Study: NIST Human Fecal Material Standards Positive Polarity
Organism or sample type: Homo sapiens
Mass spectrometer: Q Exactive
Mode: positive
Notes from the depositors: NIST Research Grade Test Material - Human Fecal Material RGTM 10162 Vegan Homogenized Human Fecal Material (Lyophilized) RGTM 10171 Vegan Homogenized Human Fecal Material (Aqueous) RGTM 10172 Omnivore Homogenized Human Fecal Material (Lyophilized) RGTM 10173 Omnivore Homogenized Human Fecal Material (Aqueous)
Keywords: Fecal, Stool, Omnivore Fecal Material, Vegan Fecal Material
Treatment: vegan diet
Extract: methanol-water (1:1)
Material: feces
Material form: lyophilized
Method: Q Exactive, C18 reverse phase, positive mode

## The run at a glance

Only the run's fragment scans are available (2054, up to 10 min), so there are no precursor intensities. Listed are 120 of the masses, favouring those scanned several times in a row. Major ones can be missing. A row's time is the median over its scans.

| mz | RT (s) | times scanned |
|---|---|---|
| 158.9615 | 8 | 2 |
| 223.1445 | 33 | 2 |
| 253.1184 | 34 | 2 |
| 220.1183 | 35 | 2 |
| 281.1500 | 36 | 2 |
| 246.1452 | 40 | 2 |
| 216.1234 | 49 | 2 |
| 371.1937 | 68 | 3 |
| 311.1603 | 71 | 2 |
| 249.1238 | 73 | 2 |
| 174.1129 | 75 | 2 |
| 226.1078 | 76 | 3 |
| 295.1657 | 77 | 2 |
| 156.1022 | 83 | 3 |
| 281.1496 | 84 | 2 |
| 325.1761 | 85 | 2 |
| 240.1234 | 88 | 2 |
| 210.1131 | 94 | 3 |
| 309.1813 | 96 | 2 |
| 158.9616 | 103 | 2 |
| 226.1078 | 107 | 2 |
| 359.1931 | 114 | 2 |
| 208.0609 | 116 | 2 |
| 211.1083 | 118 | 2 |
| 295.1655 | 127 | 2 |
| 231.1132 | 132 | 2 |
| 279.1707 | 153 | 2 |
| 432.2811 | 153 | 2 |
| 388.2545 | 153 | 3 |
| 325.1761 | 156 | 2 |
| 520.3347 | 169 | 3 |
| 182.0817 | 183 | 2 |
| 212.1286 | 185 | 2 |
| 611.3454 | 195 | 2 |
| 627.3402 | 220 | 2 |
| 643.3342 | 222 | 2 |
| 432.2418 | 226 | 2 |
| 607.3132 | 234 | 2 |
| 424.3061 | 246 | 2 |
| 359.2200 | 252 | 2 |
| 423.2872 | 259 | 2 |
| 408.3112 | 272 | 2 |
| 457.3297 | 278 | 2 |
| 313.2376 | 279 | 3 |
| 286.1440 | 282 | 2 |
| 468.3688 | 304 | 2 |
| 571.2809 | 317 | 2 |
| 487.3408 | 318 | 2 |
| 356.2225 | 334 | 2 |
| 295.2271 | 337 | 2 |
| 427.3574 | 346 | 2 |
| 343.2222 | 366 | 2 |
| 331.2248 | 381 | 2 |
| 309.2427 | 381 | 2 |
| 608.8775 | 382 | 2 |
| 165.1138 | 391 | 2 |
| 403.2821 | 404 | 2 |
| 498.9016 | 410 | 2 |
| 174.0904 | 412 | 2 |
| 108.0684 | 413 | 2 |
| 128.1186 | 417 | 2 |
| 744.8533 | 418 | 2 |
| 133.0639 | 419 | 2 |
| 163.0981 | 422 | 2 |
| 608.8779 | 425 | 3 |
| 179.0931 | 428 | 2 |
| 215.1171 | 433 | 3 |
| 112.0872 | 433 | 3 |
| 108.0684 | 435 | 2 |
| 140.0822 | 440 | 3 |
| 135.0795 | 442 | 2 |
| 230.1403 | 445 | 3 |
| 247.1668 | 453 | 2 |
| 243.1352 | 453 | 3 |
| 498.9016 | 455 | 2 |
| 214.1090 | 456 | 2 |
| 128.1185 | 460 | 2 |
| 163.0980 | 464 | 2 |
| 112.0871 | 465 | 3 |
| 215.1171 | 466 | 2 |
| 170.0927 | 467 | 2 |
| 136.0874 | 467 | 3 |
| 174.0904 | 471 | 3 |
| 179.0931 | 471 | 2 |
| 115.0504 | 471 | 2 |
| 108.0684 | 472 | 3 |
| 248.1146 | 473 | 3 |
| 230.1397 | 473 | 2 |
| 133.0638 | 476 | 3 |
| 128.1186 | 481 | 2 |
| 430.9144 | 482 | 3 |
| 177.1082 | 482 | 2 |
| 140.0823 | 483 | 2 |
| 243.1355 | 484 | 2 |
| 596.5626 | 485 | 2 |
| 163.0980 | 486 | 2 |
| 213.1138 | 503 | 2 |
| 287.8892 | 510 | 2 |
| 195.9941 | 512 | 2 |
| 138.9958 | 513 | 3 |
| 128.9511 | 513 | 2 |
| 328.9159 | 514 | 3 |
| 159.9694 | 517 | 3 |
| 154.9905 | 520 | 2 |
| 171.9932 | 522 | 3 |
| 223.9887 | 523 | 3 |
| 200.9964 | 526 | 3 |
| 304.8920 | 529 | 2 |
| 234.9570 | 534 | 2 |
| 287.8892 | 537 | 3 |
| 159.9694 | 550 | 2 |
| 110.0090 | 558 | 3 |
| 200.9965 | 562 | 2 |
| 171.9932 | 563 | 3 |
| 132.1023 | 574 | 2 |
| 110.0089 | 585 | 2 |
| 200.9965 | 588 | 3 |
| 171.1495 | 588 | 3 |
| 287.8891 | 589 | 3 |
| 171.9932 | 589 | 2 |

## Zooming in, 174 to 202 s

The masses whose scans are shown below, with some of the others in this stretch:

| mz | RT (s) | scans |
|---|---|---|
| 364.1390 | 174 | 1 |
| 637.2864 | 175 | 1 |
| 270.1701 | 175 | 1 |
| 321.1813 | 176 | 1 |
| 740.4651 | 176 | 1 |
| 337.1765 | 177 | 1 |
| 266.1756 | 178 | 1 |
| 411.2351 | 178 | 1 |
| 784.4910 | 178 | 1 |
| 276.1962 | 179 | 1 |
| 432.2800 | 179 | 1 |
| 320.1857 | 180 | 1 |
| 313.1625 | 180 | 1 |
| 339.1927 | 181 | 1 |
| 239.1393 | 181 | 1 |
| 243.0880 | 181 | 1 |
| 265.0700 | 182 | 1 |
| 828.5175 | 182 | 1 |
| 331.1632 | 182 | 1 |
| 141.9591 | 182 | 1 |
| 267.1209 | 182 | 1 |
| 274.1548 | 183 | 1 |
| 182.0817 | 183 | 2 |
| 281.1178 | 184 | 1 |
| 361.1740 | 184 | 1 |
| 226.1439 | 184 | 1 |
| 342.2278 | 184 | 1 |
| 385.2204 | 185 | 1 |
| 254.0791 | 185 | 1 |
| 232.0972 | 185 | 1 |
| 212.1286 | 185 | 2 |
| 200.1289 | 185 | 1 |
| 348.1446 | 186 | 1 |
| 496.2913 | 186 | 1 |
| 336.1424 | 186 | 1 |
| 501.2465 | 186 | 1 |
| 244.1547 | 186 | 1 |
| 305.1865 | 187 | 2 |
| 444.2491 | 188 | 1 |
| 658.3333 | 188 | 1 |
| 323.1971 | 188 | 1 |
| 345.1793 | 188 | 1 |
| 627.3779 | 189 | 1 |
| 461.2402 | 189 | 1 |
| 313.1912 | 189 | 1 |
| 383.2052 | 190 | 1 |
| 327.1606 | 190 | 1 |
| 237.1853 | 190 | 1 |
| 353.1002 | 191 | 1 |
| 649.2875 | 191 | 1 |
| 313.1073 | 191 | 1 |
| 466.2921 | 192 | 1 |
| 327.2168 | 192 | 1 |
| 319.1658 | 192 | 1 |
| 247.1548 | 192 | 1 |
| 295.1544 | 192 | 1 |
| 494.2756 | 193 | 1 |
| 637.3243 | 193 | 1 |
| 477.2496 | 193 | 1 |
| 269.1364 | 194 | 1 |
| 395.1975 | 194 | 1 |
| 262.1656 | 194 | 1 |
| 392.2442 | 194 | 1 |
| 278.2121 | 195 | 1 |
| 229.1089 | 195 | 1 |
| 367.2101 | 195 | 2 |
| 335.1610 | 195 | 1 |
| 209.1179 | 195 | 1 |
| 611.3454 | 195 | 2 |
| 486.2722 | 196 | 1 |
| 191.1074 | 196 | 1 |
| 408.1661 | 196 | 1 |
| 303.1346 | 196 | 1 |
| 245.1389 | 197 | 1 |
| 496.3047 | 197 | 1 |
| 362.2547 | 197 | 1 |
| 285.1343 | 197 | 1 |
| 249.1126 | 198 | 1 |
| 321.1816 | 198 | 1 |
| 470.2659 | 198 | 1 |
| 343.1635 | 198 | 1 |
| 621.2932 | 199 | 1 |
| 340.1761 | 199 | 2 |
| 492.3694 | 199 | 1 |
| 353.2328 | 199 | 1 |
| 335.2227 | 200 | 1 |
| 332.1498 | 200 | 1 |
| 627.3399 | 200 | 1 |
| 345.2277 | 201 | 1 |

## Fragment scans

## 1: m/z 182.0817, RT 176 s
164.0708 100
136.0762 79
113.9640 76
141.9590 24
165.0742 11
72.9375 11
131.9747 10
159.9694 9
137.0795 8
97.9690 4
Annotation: Tentative composition C9H12NO3+. Estimated probability 0.68.
Ranked candidates for C9H11NO3 [M+H]+: Tyrosine, NC(Cc1ccc(O)cc1)C(=O)O 12% | not listed 88%
Fragment ions: m/z 164.0708 C9H10NO2+ loss of H2O | m/z 136.0762 C8H10NO+ loss of CH2O2

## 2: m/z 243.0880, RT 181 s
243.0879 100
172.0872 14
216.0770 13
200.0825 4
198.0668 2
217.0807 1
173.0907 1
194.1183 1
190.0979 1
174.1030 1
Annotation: Neutral formula C12H10N4O2 ([M+H]+); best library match lumichrome, SMILES Cc1cc2nc3[nH]c(=O)[nH]c(=O)c3nc2cc1C. Compound class: Organoheterocyclic compounds / Pteridines and derivatives.
Fragment ions: m/z 243.0879 C12H11N4O2+ (precursor) | m/z 216.0770 C11H10N3O2+ loss of HCN | m/z 200.0825 C11H10N3O+ loss of HNCO | m/z 198.0668 C11H8N3O+ loss of CH3NO | m/z 172.0872 C10H10N3+ loss of C2HNO2

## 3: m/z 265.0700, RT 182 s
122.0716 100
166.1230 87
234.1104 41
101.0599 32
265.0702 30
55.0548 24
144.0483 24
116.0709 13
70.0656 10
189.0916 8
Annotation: Comes out with scan 2, and together they fit one molecule, C12H10N4O2, as [M+H]+ there and [M+Na]+ here. The ion is then C12H10N4NaO2+.

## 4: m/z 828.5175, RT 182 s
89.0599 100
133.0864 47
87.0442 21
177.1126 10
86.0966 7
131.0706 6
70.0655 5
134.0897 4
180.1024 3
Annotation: Tentatively OCCOCCOCCOCCOCCOCCOCCOCCOCCOCCOCCOCCOCCOCCOCCOCCOCCOCCO (C36H74O19, [M+NH4]+). Estimated probability 0.69. Class: Organooxygen compounds.
Ranked candidates for C36H74O19 [M+NH4]+: OCCOCCOCCOCCOCCOCCOCCOCCOCCOCCOCCOCCOCCOCCOCCOCCOCCOCCO 69% | not listed 31%
Fragment ions: m/z 177.1126 C8H17O4+ | m/z 133.0864 C6H13O3+ | m/z 131.0706 C6H11O3+ | m/z 89.0599 C4H9O2+ | m/z 87.0442 C4H7O2+

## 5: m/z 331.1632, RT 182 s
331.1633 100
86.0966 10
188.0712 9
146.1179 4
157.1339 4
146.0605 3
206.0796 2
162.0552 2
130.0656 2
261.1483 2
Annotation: Tentative composition C16H24N2NaO4+. This scan alone may not settle the call. Estimated probability 0.75.
Fragment ions: m/z 331.1633 C16H24N2NaO4+ (precursor) | m/z 261.1483 C16H21O3+ loss of H3N2NaO | m/z 206.0796 C9H13NNaO3+ | m/z 188.0712 C11H10NO2+ | m/z 162.0552 C9H8NO2+ | m/z 157.1339 C8H17N2O+ | m/z 146.1179 C7H16NO2+ | m/z 146.0605 C9H8NO+ | m/z 130.0656 C9H8N+ | m/z 86.0966 C5H12N+

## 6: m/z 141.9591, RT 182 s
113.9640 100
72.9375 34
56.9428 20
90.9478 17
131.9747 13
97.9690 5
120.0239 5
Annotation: Reads as inorganic or metal-containing ion. Estimated probability 0.80.

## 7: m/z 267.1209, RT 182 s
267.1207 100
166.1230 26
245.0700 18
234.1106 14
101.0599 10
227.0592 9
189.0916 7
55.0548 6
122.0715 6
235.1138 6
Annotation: Composition C12H20NaO5+; not identified further. Another ion of the same compound would help confirm this.

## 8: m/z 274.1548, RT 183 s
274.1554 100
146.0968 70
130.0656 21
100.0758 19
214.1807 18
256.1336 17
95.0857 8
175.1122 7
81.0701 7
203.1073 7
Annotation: By mass alone: 146.0968 C10H12N+, 130.0656 C9H8N+, 100.0758 C5H10NO+, 95.0857 C7H11+, 81.0701 C6H9+. Often a marker: 130.0656 (indole methylene); isomers are possible.

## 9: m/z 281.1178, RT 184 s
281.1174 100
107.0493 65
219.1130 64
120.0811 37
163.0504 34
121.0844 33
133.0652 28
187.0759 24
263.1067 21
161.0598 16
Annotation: Losses from the precursor: H2O to 263.1067. By mass alone: 120.0811 C8H10N+, 107.0493 C7H7O+. Often a marker: 120.0811 (phenylalanine immonium); isomers are possible.

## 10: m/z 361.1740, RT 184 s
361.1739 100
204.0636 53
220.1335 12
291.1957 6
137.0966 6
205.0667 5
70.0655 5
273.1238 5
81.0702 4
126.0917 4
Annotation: Tentative composition C17H26N2NaO5+. Another ion of the same compound would help confirm this. Estimated probability 0.82.
Fragment ions: m/z 361.1739 C17H26N2NaO5+ (precursor) | m/z 273.1238 C15H17N2O3+ | m/z 220.1335 C13H18NO2+ | m/z 204.0636 C9H11NNaO3+ | m/z 137.0966 C9H13O+ | m/z 126.0917 C7H12NO+ | m/z 81.0702 C6H9+ | m/z 70.0655 C4H8N+

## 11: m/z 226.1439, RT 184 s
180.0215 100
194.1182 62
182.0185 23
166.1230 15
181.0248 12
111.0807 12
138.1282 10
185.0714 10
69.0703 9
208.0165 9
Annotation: Likely formula C12H19NO3 ([M+H]+, ion C12H20NO3+). Much of the strong signal is not assigned to this ion.

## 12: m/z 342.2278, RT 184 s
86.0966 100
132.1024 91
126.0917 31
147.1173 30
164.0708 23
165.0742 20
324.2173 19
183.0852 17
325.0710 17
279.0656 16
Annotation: Likely formula C18H31NO5 ([M+H]+, ion C18H32NO5+). Estimated probability 0.88. Class: Carboxylic acids and derivatives.
Fragment ions: m/z 324.2173 C18H30NO4+ loss of H2O | m/z 164.0708 C9H10NO2+ | m/z 147.1173 C11H15+ | m/z 132.1024 C6H14NO2+ | m/z 126.0917 C7H12NO+ | m/z 86.0966 C5H12N+

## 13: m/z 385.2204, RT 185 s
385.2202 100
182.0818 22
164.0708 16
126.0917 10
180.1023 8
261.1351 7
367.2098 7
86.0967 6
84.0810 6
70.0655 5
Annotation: Losses from the precursor: H2O to 367.2098. By mass alone: 126.0917 C7H12NO+, 86.0967 C5H12N+, 84.0810 C5H10N+, 70.0655 C4H8N+. Often a marker: 86.0967 (leucine or isoleucine immonium), 84.0810 (lysine or pipecolate immonium), 70.0655 (proline immonium); isomers are possible.

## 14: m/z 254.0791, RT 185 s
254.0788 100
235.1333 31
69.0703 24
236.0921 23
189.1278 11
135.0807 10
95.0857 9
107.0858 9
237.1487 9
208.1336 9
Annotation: Composition C13H13NNaO3+; not identified further. Another ion of the same compound would help confirm this.

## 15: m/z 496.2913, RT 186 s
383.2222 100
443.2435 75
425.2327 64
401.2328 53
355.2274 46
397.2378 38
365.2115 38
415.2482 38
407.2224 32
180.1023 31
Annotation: Composition C26H42NO8+; not identified further. Estimated probability 0.98.
Fragment ions: m/z 443.2435 C26H35O6+ loss of 2 H2O + NH3 | m/z 425.2327 C26H33O5+ | m/z 415.2482 C25H35O5+ | m/z 407.2224 C26H31O4+ | m/z 401.2328 C24H33O5+ | m/z 397.2378 C25H33O4+ | m/z 383.2222 C24H31O4+ | m/z 365.2115 C24H29O3+ | m/z 355.2274 C23H31O3+ | m/z 180.1023 C10H14NO2+

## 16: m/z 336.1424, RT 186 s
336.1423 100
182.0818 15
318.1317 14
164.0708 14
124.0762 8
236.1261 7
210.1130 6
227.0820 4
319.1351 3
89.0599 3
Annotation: Tentative composition C15H23NNaO6+. Another ion of the same compound would help confirm this. Estimated probability 0.89.
Fragment ions: m/z 336.1423 C15H23NNaO6+ (precursor) | m/z 318.1317 C15H21NNaO5+ loss of H2O | m/z 236.1261 C11H19NNaO3+ | m/z 210.1130 C11H16NO3+ | m/z 182.0818 C9H12NO3+ | m/z 164.0708 C9H10NO2+ | m/z 124.0762 C7H10NO+ | m/z 89.0599 C4H9O2+

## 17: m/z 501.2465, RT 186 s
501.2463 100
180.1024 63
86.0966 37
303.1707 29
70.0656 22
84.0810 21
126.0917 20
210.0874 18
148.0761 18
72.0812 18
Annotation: By mass alone: 126.0917 C7H12NO+, 86.0966 C5H12N+, 84.0810 C5H10N+, 72.0812 C4H10N+, 70.0656 C4H8N+. Often a marker: 86.0966 (leucine or isoleucine immonium), 84.0810 (lysine or pipecolate immonium), 70.0656 (proline immonium); isomers are possible.

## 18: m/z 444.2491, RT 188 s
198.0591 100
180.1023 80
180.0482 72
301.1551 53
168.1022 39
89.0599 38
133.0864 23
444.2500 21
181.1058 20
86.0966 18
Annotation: By mass alone: 133.0864 C6H13O3+, 89.0599 C4H9O2+, 86.0966 C5H12N+. Often a marker: 133.0864 (polyethylene glycol unit), 89.0599 (polyethylene glycol unit), 86.0966 (leucine or isoleucine immonium); isomers are possible.

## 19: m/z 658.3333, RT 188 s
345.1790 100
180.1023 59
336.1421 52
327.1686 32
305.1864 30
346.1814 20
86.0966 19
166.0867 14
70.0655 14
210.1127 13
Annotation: By mass alone: 86.0966 C5H12N+, 70.0655 C4H8N+. Often a marker: 86.0966 (leucine or isoleucine immonium); isomers are possible.

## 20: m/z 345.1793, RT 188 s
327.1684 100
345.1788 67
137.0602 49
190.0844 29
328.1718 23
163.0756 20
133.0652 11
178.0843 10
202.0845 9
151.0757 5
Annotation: Losses from the precursor: H2O to 327.1684. By mass alone: 137.0602 C8H9O2+. Tentative formulas, best first: C17H26N2NaO4+, score 0.15.

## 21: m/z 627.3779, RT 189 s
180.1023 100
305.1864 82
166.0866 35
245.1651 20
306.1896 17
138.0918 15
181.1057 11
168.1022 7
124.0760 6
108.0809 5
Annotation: By mass alone: 138.0918 C8H12NO+, 124.0760 C7H10NO+.

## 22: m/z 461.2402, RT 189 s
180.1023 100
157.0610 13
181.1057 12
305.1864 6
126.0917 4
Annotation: By mass alone: 157.0610 C6H9N2O3+. Tentative formulas, best first: C23H33N4O6+, score 0.42.

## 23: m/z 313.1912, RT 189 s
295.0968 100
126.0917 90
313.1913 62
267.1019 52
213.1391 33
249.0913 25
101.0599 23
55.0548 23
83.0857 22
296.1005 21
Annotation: By mass alone: 126.0917 C7H12NO+, 101.0599 C5H9O2+, 83.0857 C6H11+, 55.0548 C4H7+.

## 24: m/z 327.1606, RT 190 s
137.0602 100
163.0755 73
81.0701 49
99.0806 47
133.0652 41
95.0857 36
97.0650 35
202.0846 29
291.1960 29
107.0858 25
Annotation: By mass alone: 137.0602 C8H9O2+, 107.0858 C8H11+, 99.0806 C6H11O+, 97.0650 C6H9O+, 95.0857 C7H11+, 81.0701 C6H9+.

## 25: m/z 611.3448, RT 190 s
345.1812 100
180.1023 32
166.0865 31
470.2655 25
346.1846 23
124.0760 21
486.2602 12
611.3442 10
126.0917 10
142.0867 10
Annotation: Likely formula C33H46N4O7 ([M+H]+, ion C33H47N4O7+). Estimated probability 0.79.
Fragment ions: m/z 611.3442 C33H47N4O7+ (precursor) | m/z 486.2602 C26H36N3O6+ | m/z 470.2655 C26H36N3O5+ | m/z 345.1812 C19H25N2O4+ | m/z 180.1023 C10H14NO2+ | m/z 166.0865 C9H12NO2+ | m/z 142.0867 C7H12NO2+ | m/z 126.0917 C7H12NO+ | m/z 124.0760 C7H10NO+

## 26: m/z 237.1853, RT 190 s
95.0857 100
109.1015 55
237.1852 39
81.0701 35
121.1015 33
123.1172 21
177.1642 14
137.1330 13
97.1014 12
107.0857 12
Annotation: Precursor ion composition C15H25O2+; no structure assigned.
Fragment ions: m/z 237.1852 C15H25O2+ (precursor) | m/z 177.1642 C13H21+ loss of C2H4O2 | m/z 137.1330 C10H17+ | m/z 123.1172 C9H15+ | m/z 121.1015 C9H13+ | m/z 109.1015 C8H13+ | m/z 107.0857 C8H11+ | m/z 97.1014 C7H13+ | m/z 95.0857 C7H11+ | m/z 81.0701 C6H9+

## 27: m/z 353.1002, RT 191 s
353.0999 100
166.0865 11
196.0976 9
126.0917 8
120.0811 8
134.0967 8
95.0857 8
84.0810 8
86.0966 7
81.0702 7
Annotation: By mass alone: 134.0967 C9H12N+, 126.0917 C7H12NO+, 120.0811 C8H10N+, 95.0857 C7H11+, 86.0966 C5H12N+, 84.0810 C5H10N+, 81.0702 C6H9+. Often a marker: 120.0811 (phenylalanine immonium), 86.0966 (leucine or isoleucine immonium), 84.0810 (lysine or pipecolate immonium); isomers are possible. Tentative formulas, best first: C16H21N2O3S2+, score 0.09.

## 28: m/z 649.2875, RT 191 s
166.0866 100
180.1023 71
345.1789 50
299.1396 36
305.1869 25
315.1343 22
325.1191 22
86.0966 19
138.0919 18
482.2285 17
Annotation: Likely formula C34H40N4O9 ([M+H]+, ion C34H41N4O9+). Estimated probability 0.79.
Ranked candidates for C34H40N4O9 [M+H]+: CC1=C(CCO)C(=O)NC1Cc1[nH]c(C2c3[nH]c(Cc4[nH]c(C=O)c(C)c4CCO)c(C)c3C(=O)C2C(=O)O)c(CCC(=O)O)c1C (in silico) 15% | CCc1c(Cc2[nH]c3c(c2C)C(=O)C(C(=O)O)C3c2[nH]c(CC3NC(=O)C(C(O)CO)=C3C)c(C)c2CCC(=O)O)[nH]c(C=O)c1C (in silico) 3% | not listed 82%
Fragment ions: m/z 482.2285 C26H32N3O6+ | m/z 345.1789 C16H27NO7+• | m/z 325.1191 C18H17N2O4+ | m/z 315.1343 C17H19N2O4+ | m/z 305.1869 C17H25N2O3+ | m/z 299.1396 C17H19N2O3+ | m/z 180.1023 C10H14NO2+ | m/z 166.0866 C9H12NO2+ | m/z 138.0919 C8H12NO+ | m/z 86.0966 C5H12N+

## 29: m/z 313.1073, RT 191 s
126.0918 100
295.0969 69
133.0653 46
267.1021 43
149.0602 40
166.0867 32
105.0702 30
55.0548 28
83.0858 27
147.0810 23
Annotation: Likely formula C18H16O5 ([M+H]+, ion C18H17O5+). Estimated probability 0.85.
Fragment ions: m/z 295.0969 C18H15O4+ loss of H2O | m/z 267.1021 C17H15O3+ loss of CH2O2 | m/z 149.0602 C9H9O2+ | m/z 147.0810 C10H11O+ | m/z 133.0653 C9H9O+ | m/z 105.0702 C8H9+ | m/z 83.0858 C6H11+ | m/z 55.0548 C4H7+

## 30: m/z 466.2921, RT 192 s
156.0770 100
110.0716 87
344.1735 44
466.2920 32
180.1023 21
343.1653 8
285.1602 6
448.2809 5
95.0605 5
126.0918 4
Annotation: Tentative formulas, best first: C24H40N3O6+, score 0.88. If right, neutral C24H39N3O6, [M+H]+. Assuming C24H40N3O6+: assigned product ions: 448.2809 C24H38N3O5+, 180.1023 C10H14NO2+, 156.0770 C6H10N3O2+, 110.0716 C5H8N3+, 95.0605 C5H7N2+.

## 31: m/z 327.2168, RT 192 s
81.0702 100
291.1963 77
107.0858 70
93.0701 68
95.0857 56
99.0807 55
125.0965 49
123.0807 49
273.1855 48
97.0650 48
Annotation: Composition C18H31O5+; not identified further. Estimated probability 1.00.
Fragment ions: m/z 291.1963 C18H27O3+ loss of 2 H2O | m/z 273.1855 C18H25O2+ loss of 3 H2O | m/z 125.0965 C8H13O+ | m/z 123.0807 C8H11O+ | m/z 107.0858 C8H11+ | m/z 99.0807 C6H11O+ | m/z 97.0650 C6H9O+ | m/z 95.0857 C7H11+ | m/z 93.0701 C7H9+ | m/z 81.0702 C6H9+

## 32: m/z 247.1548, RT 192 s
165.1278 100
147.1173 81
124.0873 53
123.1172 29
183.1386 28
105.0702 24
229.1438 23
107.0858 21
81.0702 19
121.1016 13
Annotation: Likely formula C12H22O5 ([M+H]+, ion C12H23O5+). Estimated probability 0.99.
Ranked candidates for C12H22O5 [M+H]+: 3-hydroxydodecanedioic acid, O=C(O)CCCCCCCCC(O)CC(=O)O 10% | 5-hydroxydodecanedioic acid, O=C(O)CCCCCCC(O)CCCC(=O)O 4% | 2-hydroxydodecanedioic acid, O=C(O)CCCCCCCCCC(O)C(=O)O 4% | not listed 82%
Fragment ions: m/z 229.1438 C12H21O4+ loss of H2O | m/z 183.1386 C11H19O2+ loss of CH2O2 + H2O | m/z 165.1278 C11H17O+ | m/z 147.1173 C11H15+ | m/z 123.1172 C9H15+ | m/z 121.1016 C9H13+ | m/z 107.0858 C8H11+ | m/z 105.0702 C8H9+ | m/z 81.0702 C6H9+

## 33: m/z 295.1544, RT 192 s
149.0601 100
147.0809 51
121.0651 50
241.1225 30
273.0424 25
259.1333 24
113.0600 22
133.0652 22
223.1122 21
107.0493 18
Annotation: Composition C16H23O5+; not identified further. Estimated probability 1.00.
Fragment ions: m/z 259.1333 C16H19O3+ loss of 2 H2O | m/z 241.1225 C16H17O2+ loss of 3 H2O | m/z 223.1122 C16H15O+ | m/z 149.0601 C9H9O2+ | m/z 147.0809 C10H11O+ | m/z 133.0652 C9H9O+ | m/z 121.0651 C8H9O+ | m/z 113.0600 C6H9O2+ | m/z 107.0493 C7H7O+

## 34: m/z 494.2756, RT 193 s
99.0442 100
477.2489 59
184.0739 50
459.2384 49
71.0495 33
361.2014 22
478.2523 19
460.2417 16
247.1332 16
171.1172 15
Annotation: Losses from the precursor: NH3 to 477.2489, H2O + NH3 to 459.2384. Tentative formulas, best first: C26H40NO8+, score 0.88. Assuming C26H40NO8+: fragments: 477.2489 C26H37O8+, 459.2384 C26H35O7+, 361.2014 C21H29O5+, 247.1332 C15H19O3+, 171.1172 C13H15+, 99.0442 C5H7O2+, 71.0495 C4H7O+.

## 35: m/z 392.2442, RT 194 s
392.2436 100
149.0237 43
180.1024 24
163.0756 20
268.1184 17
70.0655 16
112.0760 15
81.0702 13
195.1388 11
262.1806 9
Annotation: Composition C22H34NO5+; not identified further. Estimated probability 0.97.
Fragment ions: m/z 392.2436 C22H34NO5+ (precursor) | m/z 268.1184 C13H18NO5+ | m/z 262.1806 C16H24NO2+ | m/z 195.1388 C12H19O2+ | m/z 180.1024 C10H14NO2+ | m/z 163.0756 C10H11O2+ | m/z 149.0237 C8H5O3+ | m/z 112.0760 C6H10NO+ | m/z 81.0702 C6H9+ | m/z 70.0655 C4H8N+

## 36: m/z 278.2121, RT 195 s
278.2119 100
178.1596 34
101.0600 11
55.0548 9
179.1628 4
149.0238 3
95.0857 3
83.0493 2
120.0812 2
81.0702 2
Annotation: Composition C17H28NO2+; not identified further. Estimated probability 0.99.
Fragment ions: m/z 278.2119 C17H28NO2+ (precursor) | m/z 178.1596 C12H20N+ | m/z 120.0812 C8H10N+ | m/z 101.0600 C5H9O2+ | m/z 95.0857 C7H11+ | m/z 83.0493 C5H7O+ | m/z 81.0702 C6H9+ | m/z 55.0548 C4H7+

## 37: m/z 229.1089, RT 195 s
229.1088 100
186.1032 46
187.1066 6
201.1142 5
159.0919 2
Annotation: Tentative composition C12H13N4O+. Estimated probability 0.72.
Fragment ions: m/z 229.1088 C12H13N4O+ (precursor) | m/z 201.1142 C11H13N4+ loss of CO | m/z 186.1032 C11H12N3+ loss of HNCO

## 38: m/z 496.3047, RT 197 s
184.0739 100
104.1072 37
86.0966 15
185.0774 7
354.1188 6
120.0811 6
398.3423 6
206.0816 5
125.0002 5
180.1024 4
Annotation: [M+H]+ of PC 15:0, C23H46NO8P. Estimated probability 0.92.
Fragment ions: m/z 206.0816 C11H12NO3+ | m/z 184.0739 C5H15NO4P+ | m/z 180.1024 C10H14NO2+ | m/z 125.0002 C2H6O4P+ | m/z 120.0811 C8H10N+ | m/z 104.1072 C5H14NO+ | m/z 86.0966 C5H12N+

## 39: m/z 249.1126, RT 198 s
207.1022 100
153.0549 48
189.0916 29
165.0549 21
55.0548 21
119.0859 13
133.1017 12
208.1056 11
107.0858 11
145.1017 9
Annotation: Composition C14H17O4+; not identified further. Estimated probability 1.00.
Fragment ions: m/z 207.1022 C12H15O3+ loss of C2H2O | m/z 189.0916 C12H13O2+ loss of C2H4O2 | m/z 165.0549 C9H9O3+ loss of C5H8O | m/z 153.0549 C8H9O3+ loss of C6H8O | m/z 145.1017 C11H13+ | m/z 133.1017 C10H13+ | m/z 119.0859 C9H11+ | m/z 107.0858 C8H11+ | m/z 55.0548 C4H7+

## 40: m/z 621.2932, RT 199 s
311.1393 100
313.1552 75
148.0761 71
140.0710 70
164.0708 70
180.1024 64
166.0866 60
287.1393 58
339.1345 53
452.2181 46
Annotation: Likely formula C33H40N4O8 ([M+H]+, ion C33H41N4O8+). Estimated probability 0.96. Class: Tetrapyrroles and derivatives.
Fragment ions: m/z 452.2181 C25H30N3O5+ | m/z 339.1345 C19H19N2O4+ | m/z 313.1552 C18H21N2O3+ | m/z 311.1393 C18H19N2O3+ | m/z 287.1393 C16H19N2O3+ | m/z 180.1024 C10H14NO2+ | m/z 166.0866 C9H12NO2+ | m/z 164.0708 C9H10NO2+ | m/z 148.0761 C9H10NO+ | m/z 140.0710 C7H10NO2+

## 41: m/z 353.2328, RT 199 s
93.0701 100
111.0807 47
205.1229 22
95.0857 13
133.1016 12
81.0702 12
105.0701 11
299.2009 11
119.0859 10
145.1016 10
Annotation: Composition C20H33O5+; not identified further. Estimated probability 1.00.
Fragment ions: m/z 299.2009 C20H27O2+ loss of 3 H2O | m/z 205.1229 C13H17O2+ | m/z 145.1016 C11H13+ | m/z 133.1016 C10H13+ | m/z 119.0859 C9H11+ | m/z 111.0807 C7H11O+ | m/z 105.0701 C8H9+ | m/z 95.0857 C7H11+ | m/z 93.0701 C7H9+ | m/z 81.0702 C6H9+

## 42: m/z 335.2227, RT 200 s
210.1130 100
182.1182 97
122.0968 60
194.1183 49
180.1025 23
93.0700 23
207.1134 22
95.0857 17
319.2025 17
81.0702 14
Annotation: Tentative composition C20H31O4+. Another ion of the same compound would help confirm this. Much of the strong signal is not assigned to this ion.

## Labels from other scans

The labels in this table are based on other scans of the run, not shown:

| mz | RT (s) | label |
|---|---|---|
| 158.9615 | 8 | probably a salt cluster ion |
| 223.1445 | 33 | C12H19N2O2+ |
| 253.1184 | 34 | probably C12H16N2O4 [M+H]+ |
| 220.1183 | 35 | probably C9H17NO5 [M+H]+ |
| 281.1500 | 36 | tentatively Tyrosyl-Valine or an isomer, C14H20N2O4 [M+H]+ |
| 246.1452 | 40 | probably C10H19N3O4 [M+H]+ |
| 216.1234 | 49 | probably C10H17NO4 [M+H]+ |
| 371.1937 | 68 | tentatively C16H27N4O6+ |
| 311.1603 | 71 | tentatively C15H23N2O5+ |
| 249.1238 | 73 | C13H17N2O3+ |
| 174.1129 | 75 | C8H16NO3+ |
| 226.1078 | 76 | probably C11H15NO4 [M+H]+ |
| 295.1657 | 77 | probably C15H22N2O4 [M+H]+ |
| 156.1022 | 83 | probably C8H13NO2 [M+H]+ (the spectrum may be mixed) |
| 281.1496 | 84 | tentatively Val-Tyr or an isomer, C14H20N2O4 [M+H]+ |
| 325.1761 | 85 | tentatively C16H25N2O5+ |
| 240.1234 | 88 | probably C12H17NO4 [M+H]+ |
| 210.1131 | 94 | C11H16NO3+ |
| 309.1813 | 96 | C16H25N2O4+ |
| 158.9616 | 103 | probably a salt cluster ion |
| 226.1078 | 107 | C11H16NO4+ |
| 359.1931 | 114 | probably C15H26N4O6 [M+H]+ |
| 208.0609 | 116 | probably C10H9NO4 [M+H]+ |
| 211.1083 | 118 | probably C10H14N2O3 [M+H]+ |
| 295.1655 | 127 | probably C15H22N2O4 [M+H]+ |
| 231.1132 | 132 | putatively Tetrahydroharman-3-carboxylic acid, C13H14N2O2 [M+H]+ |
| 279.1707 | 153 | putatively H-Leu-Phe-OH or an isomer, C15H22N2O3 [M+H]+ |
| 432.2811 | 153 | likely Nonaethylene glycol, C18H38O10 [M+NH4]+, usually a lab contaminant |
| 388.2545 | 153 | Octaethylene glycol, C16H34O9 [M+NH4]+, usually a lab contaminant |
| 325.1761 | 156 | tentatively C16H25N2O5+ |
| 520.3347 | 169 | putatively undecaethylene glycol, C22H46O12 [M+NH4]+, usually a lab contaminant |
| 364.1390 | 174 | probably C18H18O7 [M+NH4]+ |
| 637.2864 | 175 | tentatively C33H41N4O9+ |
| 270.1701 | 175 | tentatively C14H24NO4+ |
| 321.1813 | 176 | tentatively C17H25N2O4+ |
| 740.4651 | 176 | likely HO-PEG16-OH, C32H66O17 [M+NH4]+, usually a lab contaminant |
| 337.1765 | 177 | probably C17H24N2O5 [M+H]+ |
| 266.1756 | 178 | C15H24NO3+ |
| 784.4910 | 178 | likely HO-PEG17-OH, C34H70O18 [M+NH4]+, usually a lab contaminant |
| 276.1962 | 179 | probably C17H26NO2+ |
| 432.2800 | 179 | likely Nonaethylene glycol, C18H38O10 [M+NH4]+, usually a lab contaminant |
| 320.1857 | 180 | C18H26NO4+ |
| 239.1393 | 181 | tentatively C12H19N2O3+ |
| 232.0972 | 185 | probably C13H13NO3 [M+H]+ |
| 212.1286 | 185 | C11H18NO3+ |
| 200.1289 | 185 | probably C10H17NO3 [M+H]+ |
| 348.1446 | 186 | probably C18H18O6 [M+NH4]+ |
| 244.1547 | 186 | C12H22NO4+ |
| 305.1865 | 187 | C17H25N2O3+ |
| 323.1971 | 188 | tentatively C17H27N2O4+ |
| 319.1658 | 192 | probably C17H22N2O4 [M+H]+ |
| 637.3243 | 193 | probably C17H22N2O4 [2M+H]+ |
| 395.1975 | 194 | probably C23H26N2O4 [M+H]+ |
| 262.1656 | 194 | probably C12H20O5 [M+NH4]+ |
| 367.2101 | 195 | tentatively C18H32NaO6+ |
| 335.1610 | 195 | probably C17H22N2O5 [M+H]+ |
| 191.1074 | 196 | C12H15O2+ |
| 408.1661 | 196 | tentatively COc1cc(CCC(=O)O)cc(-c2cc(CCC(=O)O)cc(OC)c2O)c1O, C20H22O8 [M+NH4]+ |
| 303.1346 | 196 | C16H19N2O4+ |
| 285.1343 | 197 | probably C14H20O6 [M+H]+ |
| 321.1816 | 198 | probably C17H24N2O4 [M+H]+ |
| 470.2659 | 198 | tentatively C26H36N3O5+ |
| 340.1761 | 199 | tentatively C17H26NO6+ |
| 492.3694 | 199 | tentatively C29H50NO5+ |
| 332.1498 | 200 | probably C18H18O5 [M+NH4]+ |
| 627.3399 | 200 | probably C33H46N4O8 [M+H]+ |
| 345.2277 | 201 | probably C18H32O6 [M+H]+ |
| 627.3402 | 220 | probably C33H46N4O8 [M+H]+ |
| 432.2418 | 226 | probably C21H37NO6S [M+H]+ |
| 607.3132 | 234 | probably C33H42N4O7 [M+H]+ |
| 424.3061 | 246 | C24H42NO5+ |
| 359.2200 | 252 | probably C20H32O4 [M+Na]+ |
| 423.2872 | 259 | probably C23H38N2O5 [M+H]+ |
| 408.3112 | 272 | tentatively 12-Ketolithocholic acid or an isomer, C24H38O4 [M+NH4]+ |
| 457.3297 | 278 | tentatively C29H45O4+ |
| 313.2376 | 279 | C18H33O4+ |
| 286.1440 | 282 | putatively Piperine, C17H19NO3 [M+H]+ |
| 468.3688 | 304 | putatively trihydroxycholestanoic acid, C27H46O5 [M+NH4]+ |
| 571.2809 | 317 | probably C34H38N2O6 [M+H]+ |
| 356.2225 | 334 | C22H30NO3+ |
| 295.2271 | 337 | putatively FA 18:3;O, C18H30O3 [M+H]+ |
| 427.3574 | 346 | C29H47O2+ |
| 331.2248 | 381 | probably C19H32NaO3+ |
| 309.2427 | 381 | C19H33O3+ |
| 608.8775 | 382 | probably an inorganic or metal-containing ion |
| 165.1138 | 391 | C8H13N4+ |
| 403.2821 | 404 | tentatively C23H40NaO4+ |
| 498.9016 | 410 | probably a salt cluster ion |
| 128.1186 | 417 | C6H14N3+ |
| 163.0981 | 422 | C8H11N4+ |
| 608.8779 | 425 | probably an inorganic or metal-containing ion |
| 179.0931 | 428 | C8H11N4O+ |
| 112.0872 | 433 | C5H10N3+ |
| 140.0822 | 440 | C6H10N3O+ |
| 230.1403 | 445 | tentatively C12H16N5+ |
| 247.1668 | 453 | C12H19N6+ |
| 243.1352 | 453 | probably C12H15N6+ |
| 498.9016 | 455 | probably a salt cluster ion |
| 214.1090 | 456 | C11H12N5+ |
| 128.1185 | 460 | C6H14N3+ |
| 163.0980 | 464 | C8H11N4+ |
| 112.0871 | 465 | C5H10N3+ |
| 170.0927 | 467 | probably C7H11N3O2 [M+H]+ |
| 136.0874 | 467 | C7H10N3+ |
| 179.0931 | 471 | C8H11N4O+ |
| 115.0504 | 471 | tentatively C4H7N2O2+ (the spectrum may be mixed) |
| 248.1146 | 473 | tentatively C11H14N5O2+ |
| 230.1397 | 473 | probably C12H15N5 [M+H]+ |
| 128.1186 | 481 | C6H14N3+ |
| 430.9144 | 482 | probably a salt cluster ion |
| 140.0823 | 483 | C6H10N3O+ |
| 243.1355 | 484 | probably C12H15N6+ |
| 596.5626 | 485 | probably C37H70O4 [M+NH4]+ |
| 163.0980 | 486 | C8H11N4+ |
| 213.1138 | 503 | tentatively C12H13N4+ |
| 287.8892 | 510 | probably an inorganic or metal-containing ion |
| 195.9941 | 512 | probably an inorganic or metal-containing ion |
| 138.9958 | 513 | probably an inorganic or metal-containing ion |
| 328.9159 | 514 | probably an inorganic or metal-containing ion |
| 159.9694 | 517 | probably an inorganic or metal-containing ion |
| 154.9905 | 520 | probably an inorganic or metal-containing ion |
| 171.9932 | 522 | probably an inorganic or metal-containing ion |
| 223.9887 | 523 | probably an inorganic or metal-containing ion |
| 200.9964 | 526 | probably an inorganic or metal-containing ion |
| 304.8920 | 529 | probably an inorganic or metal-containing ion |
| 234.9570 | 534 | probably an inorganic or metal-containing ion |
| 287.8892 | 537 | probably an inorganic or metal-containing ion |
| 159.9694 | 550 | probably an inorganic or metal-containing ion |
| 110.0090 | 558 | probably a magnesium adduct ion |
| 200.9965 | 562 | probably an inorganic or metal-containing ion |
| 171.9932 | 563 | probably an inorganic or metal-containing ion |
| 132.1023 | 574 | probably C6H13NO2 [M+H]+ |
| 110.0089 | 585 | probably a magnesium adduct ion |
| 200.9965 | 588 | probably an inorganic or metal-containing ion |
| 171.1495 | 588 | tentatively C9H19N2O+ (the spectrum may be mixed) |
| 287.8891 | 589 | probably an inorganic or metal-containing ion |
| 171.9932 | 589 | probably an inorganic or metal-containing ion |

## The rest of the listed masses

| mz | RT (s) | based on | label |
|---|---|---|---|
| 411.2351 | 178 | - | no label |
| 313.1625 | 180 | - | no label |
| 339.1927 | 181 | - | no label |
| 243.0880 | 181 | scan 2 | putatively lumichrome, C12H10N4O2 [M+H]+ |
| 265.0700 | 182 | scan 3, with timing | probably [M+Na]+ of the molecule that gives 243.0880 (putatively lumichrome) |
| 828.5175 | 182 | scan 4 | tentatively OCCOCCOCCOCCOCCOCCOCCOCCOCCOCCOCCOCCOCCOCCOCCOCCOCCOCCO, C36H74O19 [M+NH4]+, usually a lab contaminant |
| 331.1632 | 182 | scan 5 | tentatively C16H24N2NaO4+ |
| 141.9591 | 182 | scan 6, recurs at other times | probably an inorganic or metal-containing ion (perhaps background, or a peak's tail) |
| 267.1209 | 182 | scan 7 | probably C12H20NaO5+ |
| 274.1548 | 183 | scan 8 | no label |
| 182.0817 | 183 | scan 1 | tentatively C9H12NO3+ |
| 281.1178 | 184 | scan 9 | no label |
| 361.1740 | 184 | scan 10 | tentatively C17H26N2NaO5+ |
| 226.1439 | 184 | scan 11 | probably C12H19NO3 [M+H]+ (the spectrum may be mixed) |
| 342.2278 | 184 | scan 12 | probably C18H31NO5 [M+H]+ |
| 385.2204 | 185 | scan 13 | no label |
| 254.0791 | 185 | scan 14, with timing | probably [M+Na]+ of the molecule that gives 232.0972 (C13H13NO3) |
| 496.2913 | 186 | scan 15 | C26H42NO8+ |
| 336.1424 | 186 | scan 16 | tentatively C15H23NNaO6+ |
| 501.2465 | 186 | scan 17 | no label |
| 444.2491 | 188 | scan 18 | no label |
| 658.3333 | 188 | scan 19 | no label |
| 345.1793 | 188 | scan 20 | no label |
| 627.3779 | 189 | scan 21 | no label |
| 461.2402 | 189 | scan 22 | no label |
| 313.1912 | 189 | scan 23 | no label |
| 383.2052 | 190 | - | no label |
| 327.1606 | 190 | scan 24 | no label |
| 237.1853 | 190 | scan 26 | C15H25O2+ |
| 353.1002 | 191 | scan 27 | no label |
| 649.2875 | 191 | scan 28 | probably C34H40N4O9 [M+H]+ |
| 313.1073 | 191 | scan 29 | probably C18H16O5 [M+H]+ |
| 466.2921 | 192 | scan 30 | no label |
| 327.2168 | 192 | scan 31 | C18H31O5+ |
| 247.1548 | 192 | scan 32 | probably C12H22O5 [M+H]+ |
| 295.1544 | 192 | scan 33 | C16H23O5+ |
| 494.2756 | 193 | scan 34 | no label |
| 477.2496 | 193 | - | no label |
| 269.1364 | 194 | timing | probably [M+Na]+ of the molecule that gives 247.1548 (C12H22O5) |
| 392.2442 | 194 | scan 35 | C22H34NO5+ |
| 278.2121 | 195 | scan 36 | C17H28NO2+ |
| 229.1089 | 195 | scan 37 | tentatively C12H13N4O+ |
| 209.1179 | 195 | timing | probably [M+H-2H2O]+ of the molecule that gives 262.1656 (C12H20O5) |
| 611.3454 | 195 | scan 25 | probably C33H46N4O7 [M+H]+ |
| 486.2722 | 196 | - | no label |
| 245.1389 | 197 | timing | probably [M+H]+ of the molecule that gives 262.1656 (C12H20O5) |
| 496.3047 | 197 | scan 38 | PC 15:0, C23H46NO8P [M+H]+ |
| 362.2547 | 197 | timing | probably [M+NH4]+ of the molecule that gives 345.2277 (C18H32O6) |
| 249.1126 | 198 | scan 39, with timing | probably [M+H-2H2O]+ of the molecule that gives 285.1343 (C14H20O6) |
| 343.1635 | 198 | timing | probably [M+Na]+ of the molecule that gives 321.1816 (C17H24N2O4) |
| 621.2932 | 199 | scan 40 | probably C33H40N4O8 [M+H]+ |
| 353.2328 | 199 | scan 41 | C20H33O5+ |
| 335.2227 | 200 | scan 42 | tentatively C20H31O4+ (the spectrum may be mixed) |
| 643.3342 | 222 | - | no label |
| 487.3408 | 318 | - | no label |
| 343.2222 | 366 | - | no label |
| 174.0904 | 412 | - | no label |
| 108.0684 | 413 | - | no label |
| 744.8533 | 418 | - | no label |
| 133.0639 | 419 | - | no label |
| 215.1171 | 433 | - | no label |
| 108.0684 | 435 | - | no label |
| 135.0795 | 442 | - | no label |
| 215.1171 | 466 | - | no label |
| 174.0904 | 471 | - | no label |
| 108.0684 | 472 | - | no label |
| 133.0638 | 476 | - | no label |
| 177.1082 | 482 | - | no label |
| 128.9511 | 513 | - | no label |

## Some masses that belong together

- At 181 s, 2 masses probably come from one molecule, putatively lumichrome (C12H10N4O2): 243.0880 [M+H]+ and 265.0700 [M+Na]+.
- At 185 s, 2 masses probably come from one molecule, C13H13NO3: 232.0972 [M+H]+ and 254.0791 [M+Na]+.
- At 192 s, 2 masses probably come from one molecule, C12H22O5: 247.1548 [M+H]+ and 269.1364 [M+Na]+.
- At 194 s, 3 masses probably come from one molecule, C12H20O5: 262.1656 [M+NH4]+, 245.1389 [M+H]+ and 209.1179 [M+H-2H2O]+.
- At 197 s, 2 masses probably come from one molecule, C14H20O6: 285.1343 [M+H]+ and 249.1126 [M+H-2H2O]+.
- At 198 s, 2 masses probably come from one molecule, C17H24N2O4: 321.1816 [M+H]+ and 343.1635 [M+Na]+.
- At 201 s, 2 masses probably come from one molecule, C18H32O6: 345.2277 [M+H]+ and 362.2547 [M+NH4]+.